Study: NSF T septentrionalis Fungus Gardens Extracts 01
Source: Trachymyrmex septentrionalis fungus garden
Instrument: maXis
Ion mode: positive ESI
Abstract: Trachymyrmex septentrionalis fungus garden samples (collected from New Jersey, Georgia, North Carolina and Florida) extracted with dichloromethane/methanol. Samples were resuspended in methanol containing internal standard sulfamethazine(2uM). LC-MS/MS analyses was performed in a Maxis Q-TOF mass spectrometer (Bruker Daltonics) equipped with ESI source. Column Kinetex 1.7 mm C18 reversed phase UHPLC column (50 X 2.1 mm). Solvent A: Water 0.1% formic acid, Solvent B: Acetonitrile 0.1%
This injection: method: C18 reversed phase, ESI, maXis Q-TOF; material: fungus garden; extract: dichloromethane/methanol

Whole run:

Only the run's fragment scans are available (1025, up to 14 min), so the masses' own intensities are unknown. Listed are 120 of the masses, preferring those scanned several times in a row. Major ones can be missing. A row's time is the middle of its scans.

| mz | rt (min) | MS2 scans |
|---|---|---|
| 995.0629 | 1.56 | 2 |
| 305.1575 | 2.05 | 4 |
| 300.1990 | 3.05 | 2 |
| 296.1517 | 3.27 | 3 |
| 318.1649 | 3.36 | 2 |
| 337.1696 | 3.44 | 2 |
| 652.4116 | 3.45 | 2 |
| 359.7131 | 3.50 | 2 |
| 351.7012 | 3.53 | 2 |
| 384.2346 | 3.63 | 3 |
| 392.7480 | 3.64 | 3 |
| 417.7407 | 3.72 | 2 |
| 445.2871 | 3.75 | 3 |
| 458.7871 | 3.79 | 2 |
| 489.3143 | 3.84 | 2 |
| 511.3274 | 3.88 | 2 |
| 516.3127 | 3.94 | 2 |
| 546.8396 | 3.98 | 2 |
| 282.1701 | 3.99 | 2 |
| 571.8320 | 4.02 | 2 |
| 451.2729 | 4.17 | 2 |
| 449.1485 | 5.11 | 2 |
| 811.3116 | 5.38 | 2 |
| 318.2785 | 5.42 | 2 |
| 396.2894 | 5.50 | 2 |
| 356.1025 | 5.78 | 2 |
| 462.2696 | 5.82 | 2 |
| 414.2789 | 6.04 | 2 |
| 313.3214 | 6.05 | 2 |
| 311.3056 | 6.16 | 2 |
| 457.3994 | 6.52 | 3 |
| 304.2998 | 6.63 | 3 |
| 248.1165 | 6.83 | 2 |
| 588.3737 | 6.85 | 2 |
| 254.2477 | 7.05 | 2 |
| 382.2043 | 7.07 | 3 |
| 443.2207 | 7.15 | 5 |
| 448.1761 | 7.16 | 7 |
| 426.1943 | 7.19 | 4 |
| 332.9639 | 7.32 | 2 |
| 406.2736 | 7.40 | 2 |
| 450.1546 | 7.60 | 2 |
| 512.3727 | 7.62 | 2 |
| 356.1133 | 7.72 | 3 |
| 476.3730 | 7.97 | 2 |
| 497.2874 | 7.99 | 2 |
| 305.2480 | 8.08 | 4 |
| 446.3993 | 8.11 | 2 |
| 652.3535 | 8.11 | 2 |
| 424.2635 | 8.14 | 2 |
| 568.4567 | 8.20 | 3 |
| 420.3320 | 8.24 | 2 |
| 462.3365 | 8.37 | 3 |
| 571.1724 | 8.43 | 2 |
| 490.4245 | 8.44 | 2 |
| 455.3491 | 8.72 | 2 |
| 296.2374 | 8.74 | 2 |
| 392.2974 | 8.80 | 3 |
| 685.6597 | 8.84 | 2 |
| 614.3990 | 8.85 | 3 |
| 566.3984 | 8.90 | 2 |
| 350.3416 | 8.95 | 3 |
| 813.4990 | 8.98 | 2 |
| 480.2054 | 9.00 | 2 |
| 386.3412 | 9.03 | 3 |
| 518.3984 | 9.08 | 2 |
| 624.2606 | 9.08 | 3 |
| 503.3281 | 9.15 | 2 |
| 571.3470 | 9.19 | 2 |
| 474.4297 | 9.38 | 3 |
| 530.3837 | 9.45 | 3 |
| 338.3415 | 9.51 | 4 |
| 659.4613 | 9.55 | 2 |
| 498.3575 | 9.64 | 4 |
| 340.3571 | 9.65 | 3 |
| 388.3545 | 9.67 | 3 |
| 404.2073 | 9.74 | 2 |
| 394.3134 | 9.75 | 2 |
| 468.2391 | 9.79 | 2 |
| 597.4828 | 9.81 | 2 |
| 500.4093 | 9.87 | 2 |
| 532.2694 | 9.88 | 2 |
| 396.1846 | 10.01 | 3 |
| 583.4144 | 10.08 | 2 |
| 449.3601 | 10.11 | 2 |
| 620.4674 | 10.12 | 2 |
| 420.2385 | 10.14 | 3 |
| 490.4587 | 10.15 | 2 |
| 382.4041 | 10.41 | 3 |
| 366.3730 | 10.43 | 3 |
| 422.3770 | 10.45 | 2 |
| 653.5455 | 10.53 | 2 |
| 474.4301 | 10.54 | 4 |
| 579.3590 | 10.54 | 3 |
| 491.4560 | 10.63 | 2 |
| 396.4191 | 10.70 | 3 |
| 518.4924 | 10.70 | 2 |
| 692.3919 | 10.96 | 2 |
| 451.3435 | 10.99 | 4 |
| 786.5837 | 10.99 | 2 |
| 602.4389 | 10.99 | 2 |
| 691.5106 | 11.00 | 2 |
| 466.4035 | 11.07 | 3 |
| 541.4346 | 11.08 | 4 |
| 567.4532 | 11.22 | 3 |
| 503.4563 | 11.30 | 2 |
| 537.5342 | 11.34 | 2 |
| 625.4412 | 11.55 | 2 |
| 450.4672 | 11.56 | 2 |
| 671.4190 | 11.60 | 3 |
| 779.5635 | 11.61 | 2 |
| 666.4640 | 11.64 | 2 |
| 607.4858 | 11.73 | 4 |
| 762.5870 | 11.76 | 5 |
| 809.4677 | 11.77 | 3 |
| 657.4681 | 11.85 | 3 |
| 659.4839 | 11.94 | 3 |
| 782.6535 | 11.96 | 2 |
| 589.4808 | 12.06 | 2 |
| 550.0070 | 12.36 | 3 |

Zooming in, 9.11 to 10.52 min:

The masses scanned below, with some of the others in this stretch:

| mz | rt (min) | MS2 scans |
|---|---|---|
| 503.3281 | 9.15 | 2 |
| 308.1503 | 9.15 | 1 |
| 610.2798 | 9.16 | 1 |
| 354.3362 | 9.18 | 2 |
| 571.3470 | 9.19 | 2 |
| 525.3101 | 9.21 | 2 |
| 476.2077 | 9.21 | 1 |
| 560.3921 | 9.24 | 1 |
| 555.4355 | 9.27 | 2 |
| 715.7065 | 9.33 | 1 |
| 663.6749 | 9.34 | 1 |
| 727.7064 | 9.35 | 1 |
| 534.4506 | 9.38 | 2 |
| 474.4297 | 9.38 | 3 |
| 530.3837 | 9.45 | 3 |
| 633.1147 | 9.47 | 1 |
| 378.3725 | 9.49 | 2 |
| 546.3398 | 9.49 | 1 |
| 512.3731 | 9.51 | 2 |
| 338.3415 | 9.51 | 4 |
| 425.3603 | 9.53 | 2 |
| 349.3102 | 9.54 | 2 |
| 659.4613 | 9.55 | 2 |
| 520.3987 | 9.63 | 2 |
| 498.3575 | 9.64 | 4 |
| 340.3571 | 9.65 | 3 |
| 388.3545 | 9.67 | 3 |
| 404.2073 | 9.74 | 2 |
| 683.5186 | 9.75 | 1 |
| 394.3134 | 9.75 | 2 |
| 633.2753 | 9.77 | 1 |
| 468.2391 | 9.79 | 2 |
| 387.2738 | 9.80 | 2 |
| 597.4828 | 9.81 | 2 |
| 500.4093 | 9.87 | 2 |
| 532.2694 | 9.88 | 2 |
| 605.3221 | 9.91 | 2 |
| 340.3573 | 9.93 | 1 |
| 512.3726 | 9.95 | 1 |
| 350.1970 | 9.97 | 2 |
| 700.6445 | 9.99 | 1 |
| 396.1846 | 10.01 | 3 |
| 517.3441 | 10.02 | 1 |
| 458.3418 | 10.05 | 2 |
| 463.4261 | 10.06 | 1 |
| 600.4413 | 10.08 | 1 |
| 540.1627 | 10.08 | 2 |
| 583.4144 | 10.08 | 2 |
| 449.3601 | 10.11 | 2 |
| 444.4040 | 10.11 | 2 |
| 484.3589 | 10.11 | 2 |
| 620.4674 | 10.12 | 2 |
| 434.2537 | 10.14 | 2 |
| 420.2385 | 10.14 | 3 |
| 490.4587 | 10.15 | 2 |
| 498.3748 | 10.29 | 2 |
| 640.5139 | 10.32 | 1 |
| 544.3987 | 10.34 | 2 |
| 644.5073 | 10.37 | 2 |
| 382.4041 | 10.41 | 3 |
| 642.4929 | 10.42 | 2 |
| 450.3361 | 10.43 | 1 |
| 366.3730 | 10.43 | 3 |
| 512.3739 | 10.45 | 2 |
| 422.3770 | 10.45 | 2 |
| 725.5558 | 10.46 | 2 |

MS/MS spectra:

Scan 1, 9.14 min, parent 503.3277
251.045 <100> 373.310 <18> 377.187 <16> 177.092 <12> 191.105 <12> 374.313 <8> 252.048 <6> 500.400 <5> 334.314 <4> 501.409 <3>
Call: Ion C30H48O4P+, likely [M+H]+ of C30H47O4P; structure open. Likely class: Organic phosphoric acids and derivatives.
Annotated peaks:
- 251.045 = C12H12O4P+
- 377.187 = C21H30O4P+ (C9H18 lost)
Possible structures for C30H47O4P [M+H]+ (probability):
- bis(4-nonylphenyl) hydrogen phosphate, CCCCCCCCCc1ccc(OP(=O)(O)Oc2ccc(CCCCCCCCC)cc2)cc1 38%
- dinonyl (2-phenylphenyl) phosphate, CCCCCCCCCOP(=O)(OCCCCCCCCC)Oc1ccccc1-c1ccccc1 11%
- 2-heptylundecyl diphenyl phosphate, CCCCCCCCCC(CCCCCCC)COP(=O)(Oc1ccccc1)Oc1ccccc1 5%
- other 46%

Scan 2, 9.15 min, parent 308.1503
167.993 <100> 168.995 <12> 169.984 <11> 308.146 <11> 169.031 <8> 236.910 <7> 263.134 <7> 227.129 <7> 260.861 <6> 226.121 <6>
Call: Tentative composition C17H26NS2+. This scan alone may not settle the call.
Annotated peaks:
- 167.993 = C7H6NS2+ (C10H20 lost)
Possible structures for C17H25NS2 [M+H]+ (probability):
- 2-decylsulfanyl-1,3-benzothiazole, CCCCCCCCCCSc1nc2ccccc2s1 24%
- other 76%

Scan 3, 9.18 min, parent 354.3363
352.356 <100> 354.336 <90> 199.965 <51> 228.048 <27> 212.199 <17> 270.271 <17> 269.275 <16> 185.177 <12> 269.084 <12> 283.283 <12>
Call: Tentative composition C22H44NO2+. Much of the strong signal is not assigned to this ion.

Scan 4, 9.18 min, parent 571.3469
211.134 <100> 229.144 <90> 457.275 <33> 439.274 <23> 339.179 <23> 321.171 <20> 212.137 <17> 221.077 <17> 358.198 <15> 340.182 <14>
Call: Tentative composition C30H51O10+. This scan alone may not settle the call.

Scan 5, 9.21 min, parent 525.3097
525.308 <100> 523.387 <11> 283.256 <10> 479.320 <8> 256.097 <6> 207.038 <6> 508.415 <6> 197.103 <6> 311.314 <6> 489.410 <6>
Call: Elutes with scan 1, and together they fit one molecule, C30H47O4P, as [M+H]+ there and [M+Na]+ here. That would make the ion C30H47NaO4P+.

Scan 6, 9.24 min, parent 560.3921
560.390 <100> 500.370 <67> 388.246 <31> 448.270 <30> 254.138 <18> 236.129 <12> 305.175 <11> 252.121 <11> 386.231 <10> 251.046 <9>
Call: Ion C31H55NNaO6+, likely [M+Na]+ of C31H55NO6; structure open.
Annotated peaks:
- 236.129 = C13H18NO3+
- 252.121 = C11H19NNaO4+
- 254.138 = C13H20NO4+
- 305.175 = C18H25O4+
- 386.231 = C21H33NNaO4+ (C10H22O2 lost)
- 388.246 = C21H35NNaO4+ (C10H20O2 lost)
- 500.370 = C29H51NNaO4+ (C2H4O2 lost)
- 560.390 = C31H55NNaO6+ (precursor)

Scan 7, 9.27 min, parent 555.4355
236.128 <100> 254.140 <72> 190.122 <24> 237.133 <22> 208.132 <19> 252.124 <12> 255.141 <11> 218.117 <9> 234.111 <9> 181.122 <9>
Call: Appears at about the same time as scan 6, and together they fit one molecule, C31H55NO6, as [M+Na]+ there and [M+NH4]+ here. So this ion is probably C31H59N2O6+.
Annotated peaks:
- 181.122 = C11H17O2+
- 190.122 = C12H16NO+
- 208.132 = C12H18NO2+
- 218.117 = C13H16NO2+
- 234.111 = C13H16NO3+
- 236.128 = C13H18NO3+
- 254.140 = C16H18N2O+•

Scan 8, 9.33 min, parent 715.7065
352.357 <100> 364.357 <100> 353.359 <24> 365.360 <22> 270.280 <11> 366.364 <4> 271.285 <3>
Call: Tentative formulas, best first: C47H91N2O2+ 0.68. If C47H91N2O2+: assigned ions: 364.357 C24H46NO+, 352.357 C23H46NO+, 270.280 C17H36NO+. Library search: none.

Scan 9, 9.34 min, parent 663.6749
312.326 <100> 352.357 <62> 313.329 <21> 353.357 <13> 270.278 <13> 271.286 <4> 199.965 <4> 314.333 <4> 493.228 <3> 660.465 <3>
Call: Ion C43H87N2O2+, likely [M+H]+ of C43H86N2O2; structure open.
Annotated peaks:
- 270.278 = C17H36NO+
- 312.326 = C20H42NO+
- 352.357 = C23H46NO+
Possible structures for C43H86N2O2 [M+H]+ (probability):
- N-[1-(icosanoylamino)propyl]icosanamide, CCCCCCCCCCCCCCCCCCCC(=O)NC(CC)NC(=O)CCCCCCCCCCCCCCCCCCC 42%
- other 58%

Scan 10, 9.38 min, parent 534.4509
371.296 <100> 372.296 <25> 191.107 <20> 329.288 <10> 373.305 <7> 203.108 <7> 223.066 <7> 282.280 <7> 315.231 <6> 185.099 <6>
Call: Tentative composition C33H60NO4+. Much of the strong signal is not assigned to this ion.

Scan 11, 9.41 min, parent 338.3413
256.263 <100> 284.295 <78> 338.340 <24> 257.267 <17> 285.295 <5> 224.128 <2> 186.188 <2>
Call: Ion C22H44NO+, likely [M+H]+ of C22H43NO; structure open.
Annotated peaks:
- 256.263 = C16H34NO+ (C6H10 lost)
- 284.295 = C18H38NO+ (C4H6 lost)
- 338.340 = C22H44NO+ (precursor)
Possible structures for C22H43NO [M+H]+ (probability):
- N-cyclohexylhexadecanamide, CCCCCCCCCCCCCCCC(=O)NC1CCCCC1 21%
- other 79%

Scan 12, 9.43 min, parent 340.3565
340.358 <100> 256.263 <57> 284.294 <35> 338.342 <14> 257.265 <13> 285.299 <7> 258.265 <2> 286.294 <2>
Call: Tentative composition C22H46NO+. This spectrum alone may not be enough to confirm it.
Annotated peaks:
- 256.263 = C16H34NO+ (C6H12 lost)
- 284.294 = C18H38NO+ (C4H8 lost)
- 340.358 = C22H46NO+ (precursor)

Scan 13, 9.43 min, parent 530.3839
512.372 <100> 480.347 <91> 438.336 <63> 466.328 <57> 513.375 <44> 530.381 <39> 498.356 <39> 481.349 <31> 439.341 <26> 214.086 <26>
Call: Ion C32H52NO5+, likely [M+H]+ of C32H51NO5; structure open.
Annotated peaks:
- 214.086 = C13H12NO2+
- 438.336 = C29H44NO2+ (C3H8O3 lost)
- 480.347 = C31H46NO3+
- 498.356 = C31H48NO4+ (CH4O lost)
- 512.372 = C32H50NO4+ (H2O lost)
- 530.381 = C32H52NO5+ (precursor)

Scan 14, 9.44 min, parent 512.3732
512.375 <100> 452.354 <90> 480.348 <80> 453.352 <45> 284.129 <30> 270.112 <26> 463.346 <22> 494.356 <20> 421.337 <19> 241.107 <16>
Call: Composition C32H50NO4+; not identified further. Another ion of the same compound would help confirm this.

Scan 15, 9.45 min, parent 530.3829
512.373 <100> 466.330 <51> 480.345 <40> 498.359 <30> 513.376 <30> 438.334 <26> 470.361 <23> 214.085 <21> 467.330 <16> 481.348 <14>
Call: Ion C32H52NO5+, likely [M+H]+ of C32H51NO5; structure open.
Annotated peaks:
- 466.330 = C30H44NO3+
- 470.361 = C30H48NO3+ (C2H4O2 lost)
- 480.345 = C31H46NO3+
- 498.359 = C31H48NO4+ (CH4O lost)
- 512.373 = C32H50NO4+ (H2O lost)

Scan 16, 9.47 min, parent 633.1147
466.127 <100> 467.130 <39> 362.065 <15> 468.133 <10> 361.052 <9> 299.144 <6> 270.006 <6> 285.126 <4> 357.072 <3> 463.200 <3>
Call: Tentative formulas, best first: C29H26N2NaO11S+ 0.11. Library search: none.

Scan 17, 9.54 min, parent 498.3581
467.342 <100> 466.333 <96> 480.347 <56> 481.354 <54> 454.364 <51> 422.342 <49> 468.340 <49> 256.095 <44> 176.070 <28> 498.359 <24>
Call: Ion C31H48NO4+, likely [M+H]+ of C31H47NO4; structure open.

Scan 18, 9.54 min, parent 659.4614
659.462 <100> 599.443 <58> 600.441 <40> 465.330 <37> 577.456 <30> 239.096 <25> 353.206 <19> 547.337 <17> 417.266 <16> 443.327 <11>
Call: Tentative composition C36H64N2NaO7+. This scan alone may not settle the call.
Annotated peaks:
- 443.327 = C27H43N2O3+
- 547.337 = C28H48N2NaO7+ (C8H16 lost)
- 599.443 = C36H59N2O5+
- 659.462 = C36H64N2NaO7+ (precursor)

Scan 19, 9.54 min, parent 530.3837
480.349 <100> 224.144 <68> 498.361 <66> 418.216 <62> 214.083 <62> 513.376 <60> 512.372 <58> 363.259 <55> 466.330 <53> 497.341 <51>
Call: Composition C32H52NO5+; not identified further.

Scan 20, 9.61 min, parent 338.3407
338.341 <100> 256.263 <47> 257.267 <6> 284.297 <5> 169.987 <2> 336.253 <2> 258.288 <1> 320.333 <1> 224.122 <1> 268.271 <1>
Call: [M+H]+ of C22H43NO; a weak lead is N-cyclohexylhexadecanamide, CCCCCCCCCCCCCCCC(=O)NC1CCCCC1 or something close to it. This scan alone may not settle the call.
Annotated peaks:
- 256.263 = C16H34NO+ (C6H10 lost)
- 338.341 = C22H44NO+ (precursor)

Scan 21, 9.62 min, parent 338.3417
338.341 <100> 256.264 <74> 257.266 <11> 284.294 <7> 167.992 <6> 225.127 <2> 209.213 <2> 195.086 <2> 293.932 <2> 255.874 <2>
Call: [M+H]+ of C22H43NO; a weak lead is N-cyclohexylhexadecanamide, CCCCCCCCCCCCCCCC(=O)NC1CCCCC1 or something close to it. This scan alone may not settle the call.
Annotated peaks:
- 256.264 = C16H34NO+ (C6H10 lost)
- 284.294 = C18H38NO+ (C4H6 lost)
- 338.341 = C22H44NO+ (precursor)

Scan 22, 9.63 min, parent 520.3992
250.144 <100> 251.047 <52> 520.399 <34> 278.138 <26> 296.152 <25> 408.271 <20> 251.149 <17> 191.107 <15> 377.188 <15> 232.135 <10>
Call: Tentative composition C31H54NO5+. This scan alone may not settle the call.
Annotated peaks:
- 191.107 = C12H15O2+
- 250.144 = C14H20NO3+
- 278.138 = C15H20NO4+
- 520.399 = C31H54NO5+ (precursor)

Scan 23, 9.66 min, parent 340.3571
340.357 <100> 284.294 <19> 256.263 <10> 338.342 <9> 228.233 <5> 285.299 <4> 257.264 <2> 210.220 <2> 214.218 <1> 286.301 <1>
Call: Ion C22H46NO+, likely [M+H]+ of C22H45NO; structure open.
Annotated peaks:
- 228.233 = C14H30NO+ (C8H16 lost)
- 256.263 = C16H34NO+ (C6H12 lost)
- 284.294 = C18H38NO+ (C4H8 lost)
- 340.357 = C22H46NO+ (precursor)

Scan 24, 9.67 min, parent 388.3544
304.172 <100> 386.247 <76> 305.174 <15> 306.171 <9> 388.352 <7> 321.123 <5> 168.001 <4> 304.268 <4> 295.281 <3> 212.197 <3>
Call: Composition C24H47NNaO+; not identified further. Another ion of the same compound would help confirm this. Much of the strong signal is not assigned to this ion.

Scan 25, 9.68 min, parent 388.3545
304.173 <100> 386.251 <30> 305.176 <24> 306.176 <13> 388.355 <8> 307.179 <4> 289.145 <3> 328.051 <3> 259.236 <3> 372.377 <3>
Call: Composition C24H47NNaO+; not identified further. Another ion of the same compound would help confirm this. Much of the strong signal is not assigned to this ion.

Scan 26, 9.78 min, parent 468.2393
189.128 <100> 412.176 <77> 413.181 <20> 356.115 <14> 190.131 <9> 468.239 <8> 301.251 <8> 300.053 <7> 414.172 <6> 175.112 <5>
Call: Tentative composition C27H34NO6+. This scan alone may not settle the call.
Annotated peaks:
- 175.112 = C12H15O+
- 189.128 = C13H17O+
- 412.176 = C23H26NO6+ (C4H8 lost)
- 468.239 = C27H34NO6+ (precursor)

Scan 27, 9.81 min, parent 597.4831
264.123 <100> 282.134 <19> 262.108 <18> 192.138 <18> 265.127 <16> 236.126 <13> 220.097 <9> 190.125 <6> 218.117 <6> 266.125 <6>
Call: Tentative composition C34H65N2O6+. Another ion of the same compound would help confirm this.
Annotated peaks:
- 192.138 = C12H18NO+
- 218.117 = C13H16NO2+
- 220.097 = C12H14NO3+
- 262.108 = C14H16NO4+
- 264.123 = C14H18NO4+
- 282.134 = C14H20NO5+

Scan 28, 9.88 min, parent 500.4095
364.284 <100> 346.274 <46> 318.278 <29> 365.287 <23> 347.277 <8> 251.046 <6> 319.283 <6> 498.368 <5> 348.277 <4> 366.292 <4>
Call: Tentative composition C32H54NO3+. Another ion of the same compound would help confirm this.
Annotated peaks:
- 318.278 = C21H36NO+ (C11H18O2 lost)
- 346.274 = C22H36NO2+ (C10H18O lost)
- 364.284 = C22H38NO3+ (C10H16 lost)

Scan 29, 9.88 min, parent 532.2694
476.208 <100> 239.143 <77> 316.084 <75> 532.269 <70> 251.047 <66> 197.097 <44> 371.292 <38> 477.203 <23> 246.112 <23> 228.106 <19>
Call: Mass differences fit C4H8 to 476.208. Tentative formulas, best first: C27H43NNaO6S+ 0.10. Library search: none.

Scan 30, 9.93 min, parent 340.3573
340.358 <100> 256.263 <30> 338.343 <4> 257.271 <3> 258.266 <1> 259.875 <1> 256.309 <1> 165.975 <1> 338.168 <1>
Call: Ion C22H46NO+, likely [M+H]+ of C22H45NO; structure open.
Annotated peaks:
- 256.263 = C16H34NO+ (C6H12 lost)
- 340.358 = C22H46NO+ (precursor)
Possible structures for C22H45NO [M+H]+ (probability):
- N-hexylhexadecanamide, CCCCCCCCCCCCCCCC(=O)NCCCCCC 13%
- other 87%

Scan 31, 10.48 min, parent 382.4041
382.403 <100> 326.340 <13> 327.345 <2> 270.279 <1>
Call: Ion C25H52NO+, likely [M+H]+ of C25H51NO; structure open.
Annotated peaks:
- 270.279 = C17H36NO+ (C8H16 lost)
- 326.340 = C21H44NO+ (C4H8 lost)
- 382.403 = C25H52NO+ (precursor)

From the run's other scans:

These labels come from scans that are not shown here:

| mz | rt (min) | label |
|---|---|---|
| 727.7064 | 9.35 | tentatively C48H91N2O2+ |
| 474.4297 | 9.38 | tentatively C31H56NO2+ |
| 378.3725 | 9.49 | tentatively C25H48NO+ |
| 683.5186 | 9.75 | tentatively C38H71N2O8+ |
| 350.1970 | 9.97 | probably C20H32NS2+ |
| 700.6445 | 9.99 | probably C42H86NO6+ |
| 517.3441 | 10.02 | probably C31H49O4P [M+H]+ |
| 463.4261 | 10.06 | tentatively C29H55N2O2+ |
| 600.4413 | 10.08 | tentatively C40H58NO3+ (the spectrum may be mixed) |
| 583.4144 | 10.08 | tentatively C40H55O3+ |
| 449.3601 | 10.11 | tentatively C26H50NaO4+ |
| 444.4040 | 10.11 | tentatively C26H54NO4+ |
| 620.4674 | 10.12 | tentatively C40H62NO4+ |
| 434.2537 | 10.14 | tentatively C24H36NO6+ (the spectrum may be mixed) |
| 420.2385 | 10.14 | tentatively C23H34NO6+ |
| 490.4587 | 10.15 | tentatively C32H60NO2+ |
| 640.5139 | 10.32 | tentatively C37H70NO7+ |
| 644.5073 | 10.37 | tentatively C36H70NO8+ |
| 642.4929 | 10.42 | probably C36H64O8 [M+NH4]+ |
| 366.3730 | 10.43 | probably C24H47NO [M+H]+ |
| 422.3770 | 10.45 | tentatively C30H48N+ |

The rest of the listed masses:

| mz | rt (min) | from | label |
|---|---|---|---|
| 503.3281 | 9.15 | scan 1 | probably C30H47O4P [M+H]+ |
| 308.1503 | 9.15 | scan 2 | tentatively C17H26NS2+ |
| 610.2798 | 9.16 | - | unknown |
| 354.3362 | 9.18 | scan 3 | tentatively C22H44NO2+ (the spectrum may be mixed) |
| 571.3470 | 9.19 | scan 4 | tentatively C30H51O10+ |
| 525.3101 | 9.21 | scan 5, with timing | probably [M+Na]+ of the molecule that gives 503.3281 (C30H47O4P) |
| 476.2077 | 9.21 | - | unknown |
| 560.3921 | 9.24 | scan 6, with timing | probably [M+Na]+ of the molecule that gives 555.4355 (C31H55NO6) |
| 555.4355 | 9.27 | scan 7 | probably C31H55NO6 [M+NH4]+ |
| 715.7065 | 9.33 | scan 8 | unknown |
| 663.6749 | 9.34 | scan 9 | probably C43H86N2O2 [M+H]+ |
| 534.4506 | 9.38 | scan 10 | tentatively C33H60NO4+ (the spectrum may be mixed) |
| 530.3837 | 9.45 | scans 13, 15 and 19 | probably C32H51NO5 [M+H]+ |
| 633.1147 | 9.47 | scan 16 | unknown |
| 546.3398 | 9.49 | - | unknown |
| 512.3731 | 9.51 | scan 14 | probably C32H50NO4+ |
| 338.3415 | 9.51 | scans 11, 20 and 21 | tentatively N-cyclohexylhexadecanamide or an isomer, C22H43NO [M+H]+, usually a lab contaminant |
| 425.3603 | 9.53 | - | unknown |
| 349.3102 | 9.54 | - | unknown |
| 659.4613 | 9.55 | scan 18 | tentatively C36H64N2NaO7+ |
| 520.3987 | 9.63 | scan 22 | tentatively C31H54NO5+ |
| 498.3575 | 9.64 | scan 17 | probably C31H47NO4 [M+H]+ |
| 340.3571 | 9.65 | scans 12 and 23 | probably C22H45NO [M+H]+ |
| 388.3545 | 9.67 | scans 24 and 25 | probably C24H47NNaO+ (the spectrum may be mixed) |
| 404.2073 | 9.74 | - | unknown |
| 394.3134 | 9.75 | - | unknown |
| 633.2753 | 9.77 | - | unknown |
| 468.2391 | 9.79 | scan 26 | tentatively C27H34NO6+ |
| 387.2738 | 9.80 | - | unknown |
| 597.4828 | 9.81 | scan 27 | tentatively C34H65N2O6+ |
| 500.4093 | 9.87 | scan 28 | tentatively C32H54NO3+ |
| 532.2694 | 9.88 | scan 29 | unknown |
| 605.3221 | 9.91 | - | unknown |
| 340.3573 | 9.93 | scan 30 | probably C22H45NO [M+H]+ |
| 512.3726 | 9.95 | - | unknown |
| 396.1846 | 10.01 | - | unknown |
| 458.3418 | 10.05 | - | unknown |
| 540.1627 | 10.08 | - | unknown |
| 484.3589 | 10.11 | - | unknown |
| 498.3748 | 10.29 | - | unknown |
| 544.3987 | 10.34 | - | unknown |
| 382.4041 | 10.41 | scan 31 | probably C25H51NO [M+H]+ |
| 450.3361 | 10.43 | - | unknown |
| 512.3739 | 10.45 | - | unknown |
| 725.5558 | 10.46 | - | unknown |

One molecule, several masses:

- At 9.15 min, 2 masses probably come from one molecule, C30H47O4P: 503.3281 [M+H]+ and 525.3101 [M+Na]+.
- At 9.27 min, 2 masses probably come from one molecule, C31H55NO6: 555.4355 [M+NH4]+ and 560.3921 [M+Na]+.